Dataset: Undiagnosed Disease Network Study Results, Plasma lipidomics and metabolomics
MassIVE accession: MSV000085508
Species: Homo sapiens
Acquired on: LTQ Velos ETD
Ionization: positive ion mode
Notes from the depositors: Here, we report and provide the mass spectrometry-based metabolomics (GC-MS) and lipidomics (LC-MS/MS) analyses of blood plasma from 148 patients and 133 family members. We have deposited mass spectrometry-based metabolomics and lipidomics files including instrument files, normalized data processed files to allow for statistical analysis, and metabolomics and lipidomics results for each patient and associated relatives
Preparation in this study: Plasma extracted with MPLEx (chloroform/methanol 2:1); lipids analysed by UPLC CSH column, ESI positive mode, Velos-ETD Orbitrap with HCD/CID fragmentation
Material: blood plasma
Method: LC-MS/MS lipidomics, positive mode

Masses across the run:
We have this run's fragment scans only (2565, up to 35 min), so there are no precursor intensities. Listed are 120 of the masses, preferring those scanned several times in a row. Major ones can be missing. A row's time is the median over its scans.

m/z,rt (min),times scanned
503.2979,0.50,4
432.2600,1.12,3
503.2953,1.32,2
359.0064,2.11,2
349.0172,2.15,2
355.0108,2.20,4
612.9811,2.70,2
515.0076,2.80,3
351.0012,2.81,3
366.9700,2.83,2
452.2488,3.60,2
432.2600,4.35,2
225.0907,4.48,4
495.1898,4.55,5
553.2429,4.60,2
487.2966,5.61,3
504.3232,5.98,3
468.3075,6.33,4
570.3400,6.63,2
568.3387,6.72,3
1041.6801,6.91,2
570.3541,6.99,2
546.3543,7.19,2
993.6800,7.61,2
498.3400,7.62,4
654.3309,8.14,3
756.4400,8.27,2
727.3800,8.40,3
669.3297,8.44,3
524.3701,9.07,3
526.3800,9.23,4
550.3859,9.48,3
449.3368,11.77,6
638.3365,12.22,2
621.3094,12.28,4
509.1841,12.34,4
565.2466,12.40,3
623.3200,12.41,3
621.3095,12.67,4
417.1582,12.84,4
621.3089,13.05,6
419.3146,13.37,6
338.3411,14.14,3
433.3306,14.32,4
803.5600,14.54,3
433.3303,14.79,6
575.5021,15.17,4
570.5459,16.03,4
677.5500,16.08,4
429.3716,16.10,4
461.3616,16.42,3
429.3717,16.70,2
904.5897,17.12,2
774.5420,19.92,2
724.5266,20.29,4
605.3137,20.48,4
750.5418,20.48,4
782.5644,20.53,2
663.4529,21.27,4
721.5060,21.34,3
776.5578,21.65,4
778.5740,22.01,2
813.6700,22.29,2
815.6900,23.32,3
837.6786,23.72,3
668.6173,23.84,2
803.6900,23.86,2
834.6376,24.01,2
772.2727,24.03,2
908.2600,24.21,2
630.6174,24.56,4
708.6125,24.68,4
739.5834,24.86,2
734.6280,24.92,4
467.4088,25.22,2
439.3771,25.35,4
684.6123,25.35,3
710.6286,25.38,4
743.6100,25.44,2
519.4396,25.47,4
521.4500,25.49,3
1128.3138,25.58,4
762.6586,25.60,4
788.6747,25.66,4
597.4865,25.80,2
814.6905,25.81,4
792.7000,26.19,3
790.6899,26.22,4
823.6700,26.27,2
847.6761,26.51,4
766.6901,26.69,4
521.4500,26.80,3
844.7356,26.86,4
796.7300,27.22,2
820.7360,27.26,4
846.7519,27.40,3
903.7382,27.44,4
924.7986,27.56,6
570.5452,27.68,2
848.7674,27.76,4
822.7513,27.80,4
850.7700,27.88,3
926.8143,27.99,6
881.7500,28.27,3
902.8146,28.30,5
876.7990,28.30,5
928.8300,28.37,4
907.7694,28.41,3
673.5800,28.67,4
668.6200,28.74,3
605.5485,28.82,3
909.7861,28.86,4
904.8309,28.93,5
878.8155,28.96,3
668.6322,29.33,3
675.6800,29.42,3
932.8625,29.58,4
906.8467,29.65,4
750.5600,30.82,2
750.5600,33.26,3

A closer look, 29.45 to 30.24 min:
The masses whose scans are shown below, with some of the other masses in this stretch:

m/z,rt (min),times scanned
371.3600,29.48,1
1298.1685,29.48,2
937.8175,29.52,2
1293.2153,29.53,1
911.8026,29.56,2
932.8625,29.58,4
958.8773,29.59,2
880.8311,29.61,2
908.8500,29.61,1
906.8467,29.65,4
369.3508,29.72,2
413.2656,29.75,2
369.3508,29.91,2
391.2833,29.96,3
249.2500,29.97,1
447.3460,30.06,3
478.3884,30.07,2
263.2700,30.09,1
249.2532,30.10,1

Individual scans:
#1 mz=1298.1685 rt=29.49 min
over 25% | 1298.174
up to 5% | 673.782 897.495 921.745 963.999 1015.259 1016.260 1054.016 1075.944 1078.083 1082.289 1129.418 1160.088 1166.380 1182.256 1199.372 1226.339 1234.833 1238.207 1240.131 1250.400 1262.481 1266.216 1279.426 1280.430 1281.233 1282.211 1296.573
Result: Ion formula probably C90H153O4+. Another ion of the same compound would help confirm this.

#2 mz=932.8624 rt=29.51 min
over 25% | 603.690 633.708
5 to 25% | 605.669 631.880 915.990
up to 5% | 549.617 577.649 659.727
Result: Ion formula probably C59H114NO6+.

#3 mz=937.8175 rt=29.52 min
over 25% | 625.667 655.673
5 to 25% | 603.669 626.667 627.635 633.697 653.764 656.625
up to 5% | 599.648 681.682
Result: Ion C59H110NaO6+, likely [M+Na]+ of C59H110O6; structure open. Estimated probability 0.87. Class: Glycerolipids. This scan alone may not settle the call.

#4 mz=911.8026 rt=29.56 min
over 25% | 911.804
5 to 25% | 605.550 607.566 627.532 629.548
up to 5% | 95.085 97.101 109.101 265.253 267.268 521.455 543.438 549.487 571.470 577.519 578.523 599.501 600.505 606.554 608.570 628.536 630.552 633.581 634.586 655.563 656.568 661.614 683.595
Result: Ion C57H108NaO6+, likely [M+Na]+ of C57H108O6; structure open. Estimated probability 0.87. Class: Glycerolipids.
Fragment ions: 911.804: C57H108NaO6+ (precursor) | 683.595: C43H80NaO4+ | 661.614: C43H81O4+ | 655.563: C41H76NaO4+ | 627.532: C39H72NaO4+ | 605.550: C39H73O4+ | 599.501: C37H68NaO4+ | 577.519: C37H69O4+ | 571.470: C35H64NaO4+ | 549.487: C35H65O4+ | 543.438: C33H60NaO4+ | 267.268: C18H35O+ | 265.253: C18H33O+ | 109.101: C8H13+ | 97.101: C7H13+ | 95.085: C7H11+

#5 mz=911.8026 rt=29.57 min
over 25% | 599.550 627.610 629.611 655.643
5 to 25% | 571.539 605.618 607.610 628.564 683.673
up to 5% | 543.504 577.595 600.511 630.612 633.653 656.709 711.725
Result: The ion is C57H108NaO6+. This scan alone may not settle the call.

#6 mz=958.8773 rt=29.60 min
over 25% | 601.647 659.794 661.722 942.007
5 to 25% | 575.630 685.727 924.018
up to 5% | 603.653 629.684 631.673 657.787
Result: Ion formula probably C61H116NO6+.

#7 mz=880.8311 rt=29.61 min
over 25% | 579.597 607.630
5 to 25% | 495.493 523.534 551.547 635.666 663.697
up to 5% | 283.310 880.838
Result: The ion is C55H110NO6+. Estimated probability 0.98. Class: Glycerolipids. This scan alone may not settle the call.
Fragment ions: 880.838: C55H110NO6+ (precursor) | 635.666: C43H87O2+

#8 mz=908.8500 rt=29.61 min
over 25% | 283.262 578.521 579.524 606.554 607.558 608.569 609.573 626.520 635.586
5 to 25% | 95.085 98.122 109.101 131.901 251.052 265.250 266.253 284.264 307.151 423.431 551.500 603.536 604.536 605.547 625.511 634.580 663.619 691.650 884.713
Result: The ion is C57H112NO6+. What was isolated is the M+2 isotope of that ion.

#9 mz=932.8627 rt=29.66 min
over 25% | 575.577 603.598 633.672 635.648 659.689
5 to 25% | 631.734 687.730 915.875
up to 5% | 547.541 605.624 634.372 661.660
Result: Elutes with scan 3, and the two masses fit one molecule, C59H110O6, as [M+Na]+ there and [M+NH4]+ here. So this ion is probably C59H114NO6+.

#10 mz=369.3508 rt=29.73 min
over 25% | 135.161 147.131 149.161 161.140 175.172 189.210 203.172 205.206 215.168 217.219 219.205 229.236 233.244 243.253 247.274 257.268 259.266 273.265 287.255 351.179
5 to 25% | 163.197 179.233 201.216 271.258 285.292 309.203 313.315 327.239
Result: Ion formula probably C27H45+. This scan alone may not settle the call. Some main peaks are unassigned, so the spectrum may be mixed.

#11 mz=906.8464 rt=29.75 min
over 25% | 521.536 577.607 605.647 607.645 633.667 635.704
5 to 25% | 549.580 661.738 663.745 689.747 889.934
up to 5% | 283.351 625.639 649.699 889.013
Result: Comes out with scan 4, and together they fit one molecule, C57H108O6, as [M+Na]+ there and [M+NH4]+ here. So this ion is probably C57H112NO6+.

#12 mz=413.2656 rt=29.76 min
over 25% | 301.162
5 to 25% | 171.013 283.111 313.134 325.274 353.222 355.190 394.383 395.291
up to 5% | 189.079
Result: The ion is C24H38NaO4+. Another ion of the same compound would help confirm this.

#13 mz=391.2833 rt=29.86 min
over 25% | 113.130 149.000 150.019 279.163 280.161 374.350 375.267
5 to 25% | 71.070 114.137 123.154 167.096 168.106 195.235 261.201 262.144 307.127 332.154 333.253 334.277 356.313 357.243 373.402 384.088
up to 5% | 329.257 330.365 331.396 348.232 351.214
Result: Ion formula probably C24H39O4+. Some main peaks are unassigned, so the spectrum may be mixed.

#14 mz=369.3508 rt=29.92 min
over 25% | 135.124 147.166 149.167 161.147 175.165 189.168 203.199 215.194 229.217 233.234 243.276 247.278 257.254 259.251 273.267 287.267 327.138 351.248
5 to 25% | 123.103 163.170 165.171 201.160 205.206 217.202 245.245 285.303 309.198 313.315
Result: Ion formula probably C27H45+. This scan alone may not settle the call. Some main peaks are unassigned, so the spectrum may be mixed.

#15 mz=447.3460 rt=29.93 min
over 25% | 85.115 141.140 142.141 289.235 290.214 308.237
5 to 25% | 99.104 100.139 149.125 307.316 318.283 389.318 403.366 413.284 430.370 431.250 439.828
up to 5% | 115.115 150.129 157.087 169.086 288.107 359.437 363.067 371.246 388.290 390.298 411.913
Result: Ion formula probably C28H47O4+. This scan alone may not settle the call. Some main peaks are unassigned, so the spectrum may be mixed.

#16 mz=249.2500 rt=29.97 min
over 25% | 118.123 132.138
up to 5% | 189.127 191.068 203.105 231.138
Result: Unknown.

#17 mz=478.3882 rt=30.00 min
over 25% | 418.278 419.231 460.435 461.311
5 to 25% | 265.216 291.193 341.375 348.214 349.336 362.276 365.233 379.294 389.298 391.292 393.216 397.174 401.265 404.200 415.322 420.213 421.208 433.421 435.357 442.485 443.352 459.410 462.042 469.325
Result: Ion formula probably C29H52NO4+.

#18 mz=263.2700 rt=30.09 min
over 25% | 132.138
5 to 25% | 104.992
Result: Ion formula probably C14H35N2O2+. Estimated probability 0.74.
Fragment ions: 132.138: C7H18NO+

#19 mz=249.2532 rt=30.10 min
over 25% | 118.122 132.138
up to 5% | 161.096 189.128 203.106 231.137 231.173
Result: Low-mass fragments fit 132.138 C7H18NO+, 118.122 C6H16NO+.

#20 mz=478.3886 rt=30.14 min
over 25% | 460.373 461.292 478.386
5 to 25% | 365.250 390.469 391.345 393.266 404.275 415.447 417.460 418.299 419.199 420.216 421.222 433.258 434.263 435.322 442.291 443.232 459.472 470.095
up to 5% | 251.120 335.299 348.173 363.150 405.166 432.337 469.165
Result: Ion formula probably C29H52NO4+.

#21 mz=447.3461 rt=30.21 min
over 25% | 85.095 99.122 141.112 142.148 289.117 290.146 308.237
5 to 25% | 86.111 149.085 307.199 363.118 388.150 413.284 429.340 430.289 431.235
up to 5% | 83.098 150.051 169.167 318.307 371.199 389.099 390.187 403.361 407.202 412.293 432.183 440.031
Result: Ion formula probably C28H47O4+. This scan alone may not settle the call. Some main peaks are unassigned, so the spectrum may be mixed.

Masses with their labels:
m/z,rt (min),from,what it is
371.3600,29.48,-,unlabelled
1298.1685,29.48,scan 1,tentatively C90H153O4+
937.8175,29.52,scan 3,probably C59H110O6 [M+Na]+
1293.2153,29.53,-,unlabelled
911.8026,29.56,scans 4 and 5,probably C57H108O6 [M+Na]+
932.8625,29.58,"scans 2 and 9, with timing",probably [M+NH4]+ of the molecule that gives 937.8175 (C59H110O6)
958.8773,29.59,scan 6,tentatively C61H116NO6+
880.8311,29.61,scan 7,probably C55H110NO6+
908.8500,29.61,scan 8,perhaps an isotope peak of C57H112NO6+
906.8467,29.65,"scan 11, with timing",probably [M+NH4]+ of the molecule that gives 911.8026 (C57H108O6)
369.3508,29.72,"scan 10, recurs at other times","tentatively C27H45+ (the spectrum may be mixed) (perhaps background, or a peak's tail)"
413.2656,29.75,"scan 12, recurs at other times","probably C24H38NaO4+ (perhaps background, or a peak's tail)"
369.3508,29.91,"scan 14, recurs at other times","tentatively C27H45+ (the spectrum may be mixed) (perhaps background, or a peak's tail)"
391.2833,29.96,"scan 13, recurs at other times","tentatively C24H39O4+ (the spectrum may be mixed) (perhaps background, or a peak's tail)"
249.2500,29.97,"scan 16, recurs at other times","unlabelled (perhaps background, or a peak's tail)"
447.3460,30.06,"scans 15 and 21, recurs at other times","tentatively C28H47O4+ (the spectrum may be mixed) (perhaps background, or a peak's tail)"
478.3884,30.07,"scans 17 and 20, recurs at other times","tentatively C29H52NO4+ (perhaps background, or a peak's tail)"
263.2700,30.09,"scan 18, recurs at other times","tentatively C14H35N2O2+ (perhaps background, or a peak's tail)"
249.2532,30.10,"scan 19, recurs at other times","unlabelled (perhaps background, or a peak's tail)"

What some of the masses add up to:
- At 29.52 min, 2 masses probably come from one molecule, C59H110O6: 937.8175 [M+Na]+ and 932.8625 [M+NH4]+.
- At 29.56 min, 2 masses probably come from one molecule, C57H108O6: 911.8026 [M+Na]+ and 906.8467 [M+NH4]+.